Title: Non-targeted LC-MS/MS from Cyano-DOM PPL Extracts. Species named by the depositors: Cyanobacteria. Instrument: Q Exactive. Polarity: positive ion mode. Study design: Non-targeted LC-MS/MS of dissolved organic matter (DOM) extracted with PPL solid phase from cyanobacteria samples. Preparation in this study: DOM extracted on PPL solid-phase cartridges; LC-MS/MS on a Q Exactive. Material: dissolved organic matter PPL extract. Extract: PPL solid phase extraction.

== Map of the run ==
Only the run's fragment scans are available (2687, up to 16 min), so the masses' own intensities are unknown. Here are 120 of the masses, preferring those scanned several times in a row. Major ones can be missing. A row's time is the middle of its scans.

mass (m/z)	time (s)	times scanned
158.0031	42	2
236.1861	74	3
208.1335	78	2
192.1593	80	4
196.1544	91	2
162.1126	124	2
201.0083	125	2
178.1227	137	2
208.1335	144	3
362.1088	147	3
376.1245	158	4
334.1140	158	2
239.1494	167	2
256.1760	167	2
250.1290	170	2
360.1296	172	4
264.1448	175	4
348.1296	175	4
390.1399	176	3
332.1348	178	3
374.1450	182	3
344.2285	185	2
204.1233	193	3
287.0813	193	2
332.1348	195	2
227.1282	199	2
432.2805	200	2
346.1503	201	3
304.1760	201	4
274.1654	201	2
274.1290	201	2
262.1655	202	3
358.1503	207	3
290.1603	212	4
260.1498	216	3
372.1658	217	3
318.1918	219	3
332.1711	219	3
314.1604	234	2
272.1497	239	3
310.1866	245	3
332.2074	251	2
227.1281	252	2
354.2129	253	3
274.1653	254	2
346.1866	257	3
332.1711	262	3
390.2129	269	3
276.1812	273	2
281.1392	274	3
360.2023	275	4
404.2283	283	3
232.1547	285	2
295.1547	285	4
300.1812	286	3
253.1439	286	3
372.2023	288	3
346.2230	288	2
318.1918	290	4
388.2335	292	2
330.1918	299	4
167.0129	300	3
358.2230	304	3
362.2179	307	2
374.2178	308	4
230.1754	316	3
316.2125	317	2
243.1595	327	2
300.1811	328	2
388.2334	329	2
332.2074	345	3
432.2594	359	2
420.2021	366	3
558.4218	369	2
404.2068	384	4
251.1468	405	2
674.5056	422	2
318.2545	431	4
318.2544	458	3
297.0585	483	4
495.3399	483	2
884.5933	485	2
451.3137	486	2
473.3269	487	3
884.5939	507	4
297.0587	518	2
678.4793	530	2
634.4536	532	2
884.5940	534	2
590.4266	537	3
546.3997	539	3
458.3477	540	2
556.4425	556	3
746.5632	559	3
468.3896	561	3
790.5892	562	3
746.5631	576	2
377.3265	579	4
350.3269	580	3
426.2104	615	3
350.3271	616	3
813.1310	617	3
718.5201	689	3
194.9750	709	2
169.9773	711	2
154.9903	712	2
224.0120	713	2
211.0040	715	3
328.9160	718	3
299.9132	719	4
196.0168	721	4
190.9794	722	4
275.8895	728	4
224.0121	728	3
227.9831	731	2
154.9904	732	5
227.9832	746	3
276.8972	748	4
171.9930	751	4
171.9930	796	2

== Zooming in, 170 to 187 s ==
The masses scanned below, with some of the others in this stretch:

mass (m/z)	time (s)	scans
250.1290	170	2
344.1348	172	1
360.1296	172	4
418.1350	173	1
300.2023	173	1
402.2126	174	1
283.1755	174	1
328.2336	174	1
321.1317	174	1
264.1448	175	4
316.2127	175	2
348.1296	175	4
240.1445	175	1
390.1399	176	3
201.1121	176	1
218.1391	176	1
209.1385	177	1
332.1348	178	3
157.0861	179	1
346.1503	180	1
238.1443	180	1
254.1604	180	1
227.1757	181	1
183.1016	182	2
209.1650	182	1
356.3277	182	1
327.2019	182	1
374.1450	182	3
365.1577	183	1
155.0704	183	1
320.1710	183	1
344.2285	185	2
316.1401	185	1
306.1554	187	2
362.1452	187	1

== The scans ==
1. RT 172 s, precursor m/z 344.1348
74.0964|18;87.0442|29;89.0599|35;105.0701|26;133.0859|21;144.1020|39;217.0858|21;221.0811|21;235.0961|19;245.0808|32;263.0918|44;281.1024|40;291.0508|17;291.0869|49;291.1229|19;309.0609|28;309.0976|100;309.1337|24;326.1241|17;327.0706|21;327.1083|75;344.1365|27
Ion formula C15H22NO8+; adduct and structure open. Confidence 1.00.
Peak assignments:
  344.1365 C15H22NO8+ (precursor)
  327.1083 C15H19O8+ loss of NH3
  326.1241 C15H20NO7+ loss of H2O
  309.0976 C15H17O7+ loss of H2O + NH3
  291.0869 C15H15O6+ loss of 2 H2O + NH3
  281.1024 C14H17O6+ loss of CH5NO2
  263.0918 C14H15O5+
  245.0808 C14H13O4+
  235.0961 C13H15O4+
  221.0811 C12H13O4+
  217.0858 C13H13O3+
  133.0859 C6H13O3+
  105.0701 C8H9+
  89.0599 C4H9O2+
  87.0442 C4H7O2+

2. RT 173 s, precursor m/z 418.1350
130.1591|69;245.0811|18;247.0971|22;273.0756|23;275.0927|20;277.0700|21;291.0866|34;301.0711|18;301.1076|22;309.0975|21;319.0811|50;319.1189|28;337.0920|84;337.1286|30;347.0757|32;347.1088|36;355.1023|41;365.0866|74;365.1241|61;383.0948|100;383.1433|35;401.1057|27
Best ion formula, uncertain: C17H24NO11+. Confidence 0.85.
Peak assignments:
  365.0866 C17H17O9+ loss of 2 H2O + NH3
  355.1023 C16H19O9+ loss of CH5NO2
  347.0757 C17H15O8+
  337.0920 C16H17O8+
  319.0811 C16H15O7+
  309.0975 C15H17O7+
  301.0711 C16H13O6+
  291.0866 C15H15O6+
  277.0700 C14H13O6+
  275.0927 C15H15O5+
  273.0756 C15H13O5+
  247.0971 C14H15O4+
  245.0811 C14H13O4+

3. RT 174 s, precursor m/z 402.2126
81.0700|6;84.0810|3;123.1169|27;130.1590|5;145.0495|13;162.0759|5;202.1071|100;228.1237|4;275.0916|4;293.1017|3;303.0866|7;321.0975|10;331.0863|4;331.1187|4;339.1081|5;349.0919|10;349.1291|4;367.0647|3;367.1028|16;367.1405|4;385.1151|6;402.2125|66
C19H32NO8+; most likely C19H31NO8 as [M+H]+. No structure assigned. Confidence 0.90.
Peak assignments:
  402.2125 C19H32NO8+ (precursor)
  202.1071 C9H16NO4+
  162.0759 C6H12NO4+
  145.0495 C6H9O4+
  130.1590 C8H20N+
  123.1169 C9H15+
  81.0700 C6H9+
Chance of each structure for C19H31NO8 [M+H]+:
  CC1(C)CC(OC(=O)CCC(=O)O)CC(C)(C)N1CCOC(=O)CCC(=O)O (in silico): 0.22
  not listed: 0.78

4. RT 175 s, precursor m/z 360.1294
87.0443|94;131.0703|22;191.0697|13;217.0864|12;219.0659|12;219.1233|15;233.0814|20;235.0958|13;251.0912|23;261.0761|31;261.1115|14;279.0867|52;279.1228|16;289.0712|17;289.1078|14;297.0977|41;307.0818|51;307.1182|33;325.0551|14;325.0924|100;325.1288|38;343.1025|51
C15H22NO9+; most likely C15H18O9 as [M+NH4]+. No structure assigned. Confidence 0.99.
Peak assignments:
  343.1025 C15H19O9+ loss of NH3
  325.0924 C15H17O8+ loss of H2O + NH3
  307.0818 C15H15O7+ loss of 2 H2O + NH3
  297.0977 C14H17O7+ loss of CH5NO2
  289.0712 C15H13O6+
  279.0867 C14H15O6+
  261.0761 C14H13O5+
  251.0912 C13H15O5+
  235.0958 C13H15O4+
  233.0814 C13H13O4+
  219.1233 C10H19O5+
  219.0659 C12H11O4+
  217.0864 C13H13O3+
  191.0697 C11H11O3+
  131.0703 C6H11O3+
  87.0443 C4H7O2+

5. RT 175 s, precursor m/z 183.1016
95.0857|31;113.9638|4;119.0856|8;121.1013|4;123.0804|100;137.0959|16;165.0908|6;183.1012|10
Ion formula C10H15O3+; adduct and structure open. Confidence 1.00.
Peak assignments:
  183.1012 C10H15O3+ (precursor)
  165.0908 C10H13O2+ loss of H2O
  137.0959 C9H13O+ loss of CH2O2
  123.0804 C8H11O+ loss of C2H4O2
  119.0856 C9H11+ loss of CH2O2 + H2O
  95.0857 C7H11+ loss of C3H4O3

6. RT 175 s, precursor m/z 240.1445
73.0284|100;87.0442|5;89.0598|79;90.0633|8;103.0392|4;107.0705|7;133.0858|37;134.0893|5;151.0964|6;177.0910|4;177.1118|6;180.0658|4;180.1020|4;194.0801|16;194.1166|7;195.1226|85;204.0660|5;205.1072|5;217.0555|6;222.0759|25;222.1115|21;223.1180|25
Likely 2-[2-[2-(2-hydroxyethoxy)ethoxy]ethoxy]ethyl formate, O=COCCOCCOCCOCCO (C9H18O6, [M+NH4]+). Confidence 0.72.
Peak assignments:
  223.1180 C9H19O6+ loss of NH3
  205.1072 C9H17O5+ loss of H2O + NH3
  195.1226 C8H19O5+ loss of CH3NO
  177.1118 C8H17O4+ (*CCOCCOCCOCCO)
  151.0964 C6H15O4+ loss of C3H7NO2
  133.0858 C6H13O3+ (*CCOCCOCCO)
  107.0705 C4H11O3+
  103.0392 C4H7O3+
  89.0598 C4H9O2+ (*CCOCCO)
  87.0442 C4H7O2+
  73.0284 C3H5O2+
Chance of each structure for C9H18O6 [M+NH4]+:
  2-[2-[2-(2-hydroxyethoxy)ethoxy]ethoxy]ethyl formate, O=COCCOCCOCCOCCO: 0.72
  not listed: 0.28

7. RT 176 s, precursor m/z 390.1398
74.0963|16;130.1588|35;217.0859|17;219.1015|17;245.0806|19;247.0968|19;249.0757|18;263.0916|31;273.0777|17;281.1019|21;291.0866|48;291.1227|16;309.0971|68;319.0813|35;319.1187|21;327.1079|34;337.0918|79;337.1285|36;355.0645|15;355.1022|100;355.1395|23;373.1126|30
Ion formula C16H24NO10+; adduct and structure open. Confidence 0.97.
Peak assignments:
  373.1126 C16H21O10+ loss of NH3
  355.1022 C16H19O9+ loss of H2O + NH3
  337.0918 C16H17O8+ loss of 2 H2O + NH3
  327.1079 C15H19O8+ loss of CH5NO2
  319.0813 C16H15O7+
  309.0971 C15H17O7+
  291.0866 C15H15O6+
  281.1019 C14H17O6+
  263.0916 C14H15O5+
  249.0757 C13H13O5+
  247.0968 C14H15O4+
  245.0806 C14H13O4+
  219.1015 C13H15O3+
  217.0859 C13H13O3+

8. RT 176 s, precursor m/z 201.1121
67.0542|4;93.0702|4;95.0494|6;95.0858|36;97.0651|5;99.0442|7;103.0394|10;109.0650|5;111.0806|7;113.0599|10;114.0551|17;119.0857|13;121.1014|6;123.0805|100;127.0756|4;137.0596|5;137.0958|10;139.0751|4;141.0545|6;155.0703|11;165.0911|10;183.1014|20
Ion formula C10H17O4+; adduct and structure open. Confidence 0.99.
Peak assignments:
  183.1014 C10H15O3+ loss of H2O
  165.0911 C10H13O2+ loss of 2 H2O
  155.0703 C8H11O3+ loss of C2H6O
  141.0545 C7H9O3+ loss of C3H8O
  137.0958 C9H13O+ loss of CH2O2 + H2O
  137.0596 C8H9O2+
  127.0756 C7H11O2+ loss of C3H6O2
  123.0805 C8H11O+ loss of C2H6O3
  121.1014 C9H13+ loss of CH4O4
  119.0857 C9H11+
  113.0599 C6H9O2+ loss of C4H8O2
  111.0806 C7H11O+ loss of C3H6O3
  109.0650 C7H9O+ loss of C3H8O3
  103.0394 C4H7O3+ loss of C6H10O
  99.0442 C5H7O2+
  97.0651 C6H9O+
  95.0858 C7H11+
  95.0494 C6H7O+
  93.0702 C7H9+
  67.0542 C5H7+

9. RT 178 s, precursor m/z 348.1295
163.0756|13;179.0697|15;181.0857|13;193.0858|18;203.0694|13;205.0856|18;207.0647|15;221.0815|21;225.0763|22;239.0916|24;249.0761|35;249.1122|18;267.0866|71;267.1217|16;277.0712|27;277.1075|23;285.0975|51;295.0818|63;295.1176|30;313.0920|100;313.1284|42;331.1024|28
C14H22NO9+; most likely C14H18O9 as [M+NH4]+. No structure assigned. Confidence 1.00.
Peak assignments:
  331.1024 C14H19O9+ loss of NH3
  313.0920 C14H17O8+ loss of H2O + NH3
  295.0818 C14H15O7+ loss of 2 H2O + NH3
  285.0975 C13H17O7+ loss of CH5NO2
  277.0712 C14H13O6+
  267.0866 C13H15O6+
  249.0761 C13H13O5+
  239.0916 C12H15O5+
  225.0763 C11H13O5+
  221.0815 C12H13O4+
  207.0647 C11H11O4+
  205.0856 C12H13O3+
  203.0694 C12H11O3+
  193.0858 C11H13O3+
  181.0857 C10H13O3+
  179.0697 C10H11O3+
  163.0756 C10H11O2+

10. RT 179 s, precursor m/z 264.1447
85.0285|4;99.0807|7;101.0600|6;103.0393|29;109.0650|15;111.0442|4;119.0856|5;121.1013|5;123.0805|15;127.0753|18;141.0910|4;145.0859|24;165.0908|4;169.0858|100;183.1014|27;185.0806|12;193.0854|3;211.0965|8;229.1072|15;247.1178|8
Ion formula C11H22NO6+; adduct and structure open. Confidence 0.99.
Peak assignments:
  247.1178 C11H19O6+ loss of NH3
  229.1072 C11H17O5+ loss of H2O + NH3
  211.0965 C11H15O4+ loss of 2 H2O + NH3
  185.0806 C9H13O4+
  183.1014 C10H15O3+
  169.0858 C9H13O3+
  145.0859 C7H13O3+
  141.0910 C8H13O2+
  127.0753 C7H11O2+
  123.0805 C8H11O+
  121.1013 C9H13+
  119.0856 C9H11+
  111.0442 C6H7O2+
  109.0650 C7H9O+
  103.0393 C4H7O3+
  101.0600 C5H9O2+
  99.0807 C6H11O+

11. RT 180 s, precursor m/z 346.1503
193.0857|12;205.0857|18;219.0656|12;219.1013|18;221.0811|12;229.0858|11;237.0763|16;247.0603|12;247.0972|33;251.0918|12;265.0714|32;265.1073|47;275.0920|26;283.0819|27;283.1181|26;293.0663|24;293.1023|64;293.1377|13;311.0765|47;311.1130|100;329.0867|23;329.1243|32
C15H24NO8+; most likely C15H20O8 as [M+NH4]+. No structure assigned. Confidence 0.99.
Peak assignments:
  329.1243 C15H21O8+ loss of NH3
  311.1130 C15H19O7+ loss of H2O + NH3
  293.1023 C15H17O6+ loss of 2 H2O + NH3
  283.1181 C14H19O6+ loss of CH5NO2
  283.0819 C13H15O7+
  275.0920 C15H15O5+
  265.1073 C14H17O5+
  265.0714 C13H13O6+
  251.0918 C13H15O5+
  247.0972 C14H15O4+
  247.0603 C13H11O5+
  237.0763 C12H13O5+
  229.0858 C14H13O3+
  221.0811 C12H13O4+
  219.1013 C13H15O3+
  219.0656 C12H11O4+
  205.0857 C12H13O3+
  193.0857 C11H13O3+

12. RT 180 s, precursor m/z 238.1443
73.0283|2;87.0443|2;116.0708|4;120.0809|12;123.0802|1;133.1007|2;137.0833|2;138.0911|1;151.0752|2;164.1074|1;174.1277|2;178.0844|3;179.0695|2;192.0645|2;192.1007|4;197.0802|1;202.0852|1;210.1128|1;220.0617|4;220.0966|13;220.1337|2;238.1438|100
C13H20NO3+; most likely C13H19NO3 as [M+H]+. No structure assigned. Confidence 0.84.
Peak assignments:
  238.1438 C13H20NO3+ (precursor)
  220.1337 C13H18NO2+ loss of H2O
  210.1128 C11H16NO3+ loss of C2H4
  179.0695 C10H11O3+ loss of C3H9N
  174.1277 C12H16N+ loss of CH2O2 + H2O
  164.1074 C10H14NO+ loss of C3H6O2
  151.0752 C9H11O2+ loss of C4H9NO
  138.0911 C8H12NO+
  137.0833 C8H11NO+•
  133.1007 C10H13+
  123.0802 C8H11O+
  120.0809 C8H10N+
  116.0708 C5H10NO2+
  87.0443 C4H7O2+
  73.0283 C3H5O2+

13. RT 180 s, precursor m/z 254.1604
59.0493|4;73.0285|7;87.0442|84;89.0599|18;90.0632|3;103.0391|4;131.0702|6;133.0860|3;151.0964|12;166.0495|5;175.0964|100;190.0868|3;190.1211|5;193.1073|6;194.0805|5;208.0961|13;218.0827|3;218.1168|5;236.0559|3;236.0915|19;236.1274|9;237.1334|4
C10H24NO6+; most likely C10H20O6 as [M+NH4]+. No structure assigned. Confidence 0.94.
Peak assignments:
  193.1073 C8H17O5+ loss of C2H7NO
  175.0964 C8H15O4+
  151.0964 C6H15O4+
  131.0702 C6H11O3+
  103.0391 C4H7O3+
  89.0599 C4H9O2+
  87.0442 C4H7O2+
  73.0285 C3H5O2+
  59.0493 C3H7O+
Chance of each structure for C10H20O6 [M+NH4]+:
  O=CCOCCOCCOCCOCCO: 0.25
  OCCOCCOCCOCC1OCCO1 (in silico): 0.09
  not listed: 0.66

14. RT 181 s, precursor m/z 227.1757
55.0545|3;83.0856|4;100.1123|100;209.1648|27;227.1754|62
Ion formula C12H23N2O2+; adduct and structure open. Confidence 1.00.
Peak assignments:
  227.1754 C12H23N2O2+ (precursor)
  209.1648 C12H21N2O+ loss of H2O
  100.1123 C6H14N+

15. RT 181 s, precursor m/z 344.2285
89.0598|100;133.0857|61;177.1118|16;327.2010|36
C14H30O8, seen as [M+NH4]+; assigned to heptaethylene glycol, OCCOCCOCCOCCOCCOCCOCCO. Confidence 0.96. Likely class: Organooxygen compounds.
Peak assignments:
  327.2010 C14H31O8+ loss of NH3
  177.1118 C8H17O4+ (*CCOCCOCCOCCO)
  133.0857 C6H13O3+ (*CCOCCOCCO)
  89.0598 C4H9O2+ (*CCOCCO)
Chance of each structure for C14H30O8 [M+NH4]+:
  heptaethylene glycol, OCCOCCOCCOCCOCCOCCOCCO: 0.96
  not listed: 0.04

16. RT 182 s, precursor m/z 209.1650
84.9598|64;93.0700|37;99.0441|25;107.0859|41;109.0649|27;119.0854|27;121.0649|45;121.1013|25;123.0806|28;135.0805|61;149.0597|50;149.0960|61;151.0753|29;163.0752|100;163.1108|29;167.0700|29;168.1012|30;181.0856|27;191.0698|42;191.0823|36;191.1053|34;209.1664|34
Best ion formula, uncertain: C12H21N2O+.

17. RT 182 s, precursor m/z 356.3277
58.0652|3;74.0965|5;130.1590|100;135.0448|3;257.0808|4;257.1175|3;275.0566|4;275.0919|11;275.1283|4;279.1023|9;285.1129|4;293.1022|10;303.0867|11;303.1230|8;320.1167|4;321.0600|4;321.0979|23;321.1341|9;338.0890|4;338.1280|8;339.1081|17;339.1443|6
Low-mass fragments fit 130.1590 C8H20N+, 74.0965 C4H12N+.

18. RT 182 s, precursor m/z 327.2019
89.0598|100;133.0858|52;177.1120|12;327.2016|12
Comes out with scan 15, and together they fit one molecule, C14H30O8, as [M+NH4]+ there and [M+H]+ here. The ion is then C14H31O8+.
Peak assignments:
  327.2016 C14H31O8+ (precursor)
  177.1120 C8H17O4+
  133.0858 C6H13O3+
  89.0598 C4H9O2+

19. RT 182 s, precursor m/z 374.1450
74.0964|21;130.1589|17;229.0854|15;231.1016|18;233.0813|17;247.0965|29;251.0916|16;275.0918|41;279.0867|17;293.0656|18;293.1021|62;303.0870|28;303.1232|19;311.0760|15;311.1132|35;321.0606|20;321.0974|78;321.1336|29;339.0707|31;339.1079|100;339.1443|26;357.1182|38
Ion formula C16H24NO9+; adduct and structure open. Confidence 1.00.
Peak assignments:
  357.1182 C16H21O9+ loss of NH3
  339.1079 C16H19O8+ loss of H2O + NH3
  321.0974 C16H17O7+ loss of 2 H2O + NH3
  311.1132 C15H19O7+ loss of CH5NO2
  311.0760 C14H15O8+
  303.0870 C16H15O6+
  293.1021 C15H17O6+
  293.0656 C14H13O7+
  279.0867 C14H15O6+
  275.0918 C15H15O5+
  251.0916 C13H15O5+
  247.0965 C14H15O4+
  233.0813 C13H13O4+
  231.1016 C14H15O3+
  229.0854 C14H13O3+

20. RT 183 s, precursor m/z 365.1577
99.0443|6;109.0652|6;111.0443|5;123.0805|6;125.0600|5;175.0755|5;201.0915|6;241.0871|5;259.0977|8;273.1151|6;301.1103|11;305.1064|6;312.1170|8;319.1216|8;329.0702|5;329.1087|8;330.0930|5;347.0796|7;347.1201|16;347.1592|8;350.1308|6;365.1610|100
Comes out with scan 15, and together they fit one molecule, C14H30O8, as [M+NH4]+ there and [M+K]+ here. From this scan alone: Low-mass fragments fit 125.0600 C7H9O2+, 111.0443 C6H7O2+, 109.0652 C7H9O+, 99.0443 C5H7O2+.

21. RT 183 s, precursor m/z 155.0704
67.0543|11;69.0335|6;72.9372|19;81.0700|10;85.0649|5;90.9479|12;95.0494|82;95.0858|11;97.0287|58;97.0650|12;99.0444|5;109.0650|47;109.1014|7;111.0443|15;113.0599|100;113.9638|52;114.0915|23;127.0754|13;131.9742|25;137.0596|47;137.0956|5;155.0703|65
Ion formula C8H11O3+; adduct and structure open. Possibly formed in the source. Confidence 1.00.
Peak assignments:
  155.0703 C8H11O3+ (precursor)
  137.0596 C8H9O2+ loss of H2O
  127.0754 C7H11O2+ loss of CO
  113.0599 C6H9O2+ loss of C2H2O
  111.0443 C6H7O2+ loss of C2H4O
  109.0650 C7H9O+ loss of CH2O2
  99.0444 C5H7O2+ loss of C3H4O
  97.0650 C6H9O+ loss of C2H2O2
  97.0287 C5H5O2+ loss of C3H6O
  95.0494 C6H7O+ loss of C2H4O2
  85.0649 C5H9O+ loss of C3H2O2
  81.0700 C6H9+ loss of C2H2O3
  69.0335 C4H5O+ loss of C4H6O2
  67.0543 C5H7+ loss of C3H4O3

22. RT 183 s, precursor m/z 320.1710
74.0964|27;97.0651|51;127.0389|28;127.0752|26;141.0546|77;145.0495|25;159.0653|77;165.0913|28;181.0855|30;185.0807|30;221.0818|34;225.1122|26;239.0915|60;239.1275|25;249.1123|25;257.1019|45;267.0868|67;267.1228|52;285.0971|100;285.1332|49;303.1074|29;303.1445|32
Best ion formula, uncertain: C14H26NO7+. Confidence 0.66.
Peak assignments:
  303.1445 C14H23O7+ loss of NH3
  285.1332 C14H21O6+ loss of H2O + NH3
  267.1228 C14H19O5+ loss of 2 H2O + NH3
  257.1019 C12H17O6+
  249.1123 C14H17O4+
  239.1275 C13H19O4+
  239.0915 C12H15O5+
  225.1122 C12H17O4+
  221.0818 C12H13O4+
  185.0807 C9H13O4+
  165.0913 C10H13O2+
  159.0653 C7H11O4+
  145.0495 C6H9O4+
  141.0546 C7H9O3+
  127.0752 C7H11O2+
  127.0389 C6H7O3+
  97.0651 C6H9O+

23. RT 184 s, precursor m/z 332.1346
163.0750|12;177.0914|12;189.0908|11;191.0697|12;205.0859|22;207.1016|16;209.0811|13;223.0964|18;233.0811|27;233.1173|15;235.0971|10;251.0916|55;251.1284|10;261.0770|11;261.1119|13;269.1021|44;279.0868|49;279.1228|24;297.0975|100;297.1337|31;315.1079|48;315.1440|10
C14H22NO8+; most likely C14H18O8 as [M+NH4]+. No structure assigned. Confidence 0.98.
Peak assignments:
  315.1079 C14H19O8+ loss of NH3
  297.0975 C14H17O7+ loss of H2O + NH3
  279.0868 C14H15O6+ loss of 2 H2O + NH3
  269.1021 C13H17O6+ loss of CH5NO2
  261.0770 C14H13O5+
  251.0916 C13H15O5+
  235.0971 C13H15O4+
  233.0811 C13H13O4+
  223.0964 C12H15O4+
  209.0811 C11H13O4+
  207.1016 C12H15O3+
  205.0859 C12H13O3+
  191.0697 C11H11O3+
  189.0908 C12H13O2+
  177.0914 C11H13O2+
  163.0750 C10H11O2+

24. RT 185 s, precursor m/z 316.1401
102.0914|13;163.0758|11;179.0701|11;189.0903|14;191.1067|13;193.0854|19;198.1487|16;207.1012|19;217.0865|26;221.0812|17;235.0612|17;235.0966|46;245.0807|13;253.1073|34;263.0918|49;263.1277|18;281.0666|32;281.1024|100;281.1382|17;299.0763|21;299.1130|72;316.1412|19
C14H22NO7+; most likely C14H18O7 as [M+NH4]+. No structure assigned. Confidence 0.99.
Peak assignments:
  316.1412 C14H22NO7+ (precursor)
  299.1130 C14H19O7+ loss of NH3
  281.1024 C14H17O6+ loss of H2O + NH3
  263.0918 C14H15O5+ loss of 2 H2O + NH3
  253.1073 C13H17O5+ loss of CH5NO2
  245.0807 C14H13O4+
  235.0966 C13H15O4+
  235.0612 C12H11O5+
  221.0812 C12H13O4+
  217.0865 C13H13O3+
  207.1012 C12H15O3+
  198.1487 C11H20NO2+
  193.0854 C11H13O3+
  191.1067 C12H15O2+
  189.0903 C12H13O2+
  179.0701 C10H11O3+
  163.0758 C10H11O2+

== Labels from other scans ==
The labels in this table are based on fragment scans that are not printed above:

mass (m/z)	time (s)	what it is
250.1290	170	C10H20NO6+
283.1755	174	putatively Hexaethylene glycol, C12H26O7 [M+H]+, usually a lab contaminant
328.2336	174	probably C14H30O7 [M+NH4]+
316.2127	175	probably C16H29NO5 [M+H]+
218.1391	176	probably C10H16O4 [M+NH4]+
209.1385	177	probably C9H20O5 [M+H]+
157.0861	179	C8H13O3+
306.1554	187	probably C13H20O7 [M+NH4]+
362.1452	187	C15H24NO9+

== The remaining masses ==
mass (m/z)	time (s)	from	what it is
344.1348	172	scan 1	C15H22NO8+
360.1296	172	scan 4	probably C15H18O9 [M+NH4]+
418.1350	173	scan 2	tentatively C17H24NO11+
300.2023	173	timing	probably [M+NH4]+ of the molecule that gives 283.1755 (putatively Hexaethylene glycol), usually a lab contaminant
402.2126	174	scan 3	probably C19H31NO8 [M+H]+
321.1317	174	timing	probably [M+K]+ of the molecule that gives 283.1755 (putatively Hexaethylene glycol), usually a lab contaminant
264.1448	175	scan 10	C11H22NO6+
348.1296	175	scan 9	probably C14H18O9 [M+NH4]+
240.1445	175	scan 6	likely 2-[2-[2-(2-hydroxyethoxy)ethoxy]ethoxy]ethyl formate, C9H18O6 [M+NH4]+, usually a lab contaminant
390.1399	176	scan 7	C16H24NO10+
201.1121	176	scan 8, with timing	probably [M+H]+ of the molecule that gives 218.1391 (C10H16O4)
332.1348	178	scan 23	probably C14H18O8 [M+NH4]+
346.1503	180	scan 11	probably C15H20O8 [M+NH4]+
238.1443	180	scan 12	probably C13H19NO3 [M+H]+
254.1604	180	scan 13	probably C10H20O6 [M+NH4]+
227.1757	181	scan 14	C12H23N2O2+
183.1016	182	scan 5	C10H15O3+
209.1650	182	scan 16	tentatively C12H21N2O+
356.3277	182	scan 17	unknown
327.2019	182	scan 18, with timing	probably [M+H]+ of the molecule that gives 344.2285 (heptaethylene glycol), usually a lab contaminant
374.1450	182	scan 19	C16H24NO9+
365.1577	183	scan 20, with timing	probably [M+K]+ of the molecule that gives 344.2285 (heptaethylene glycol), usually a lab contaminant
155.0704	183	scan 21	C8H11O3+
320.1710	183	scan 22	tentatively C14H26NO7+
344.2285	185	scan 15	heptaethylene glycol, C14H30O8 [M+NH4]+, usually a lab contaminant
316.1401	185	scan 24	probably C14H18O7 [M+NH4]+

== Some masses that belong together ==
- At 174 s, 3 masses probably come from one molecule, putatively Hexaethylene glycol (C12H26O7), usually a lab contaminant: 283.1755 [M+H]+, 300.2023 [M+NH4]+ and 321.1317 [M+K]+.
- At 176 s, 2 masses probably come from one molecule, C10H16O4: 218.1391 [M+NH4]+ and 201.1121 [M+H]+.
- At 185 s, 3 masses probably come from one molecule, heptaethylene glycol (C14H30O8), usually a lab contaminant: 344.2285 [M+NH4]+, 327.2019 [M+H]+ and 365.1577 [M+K]+.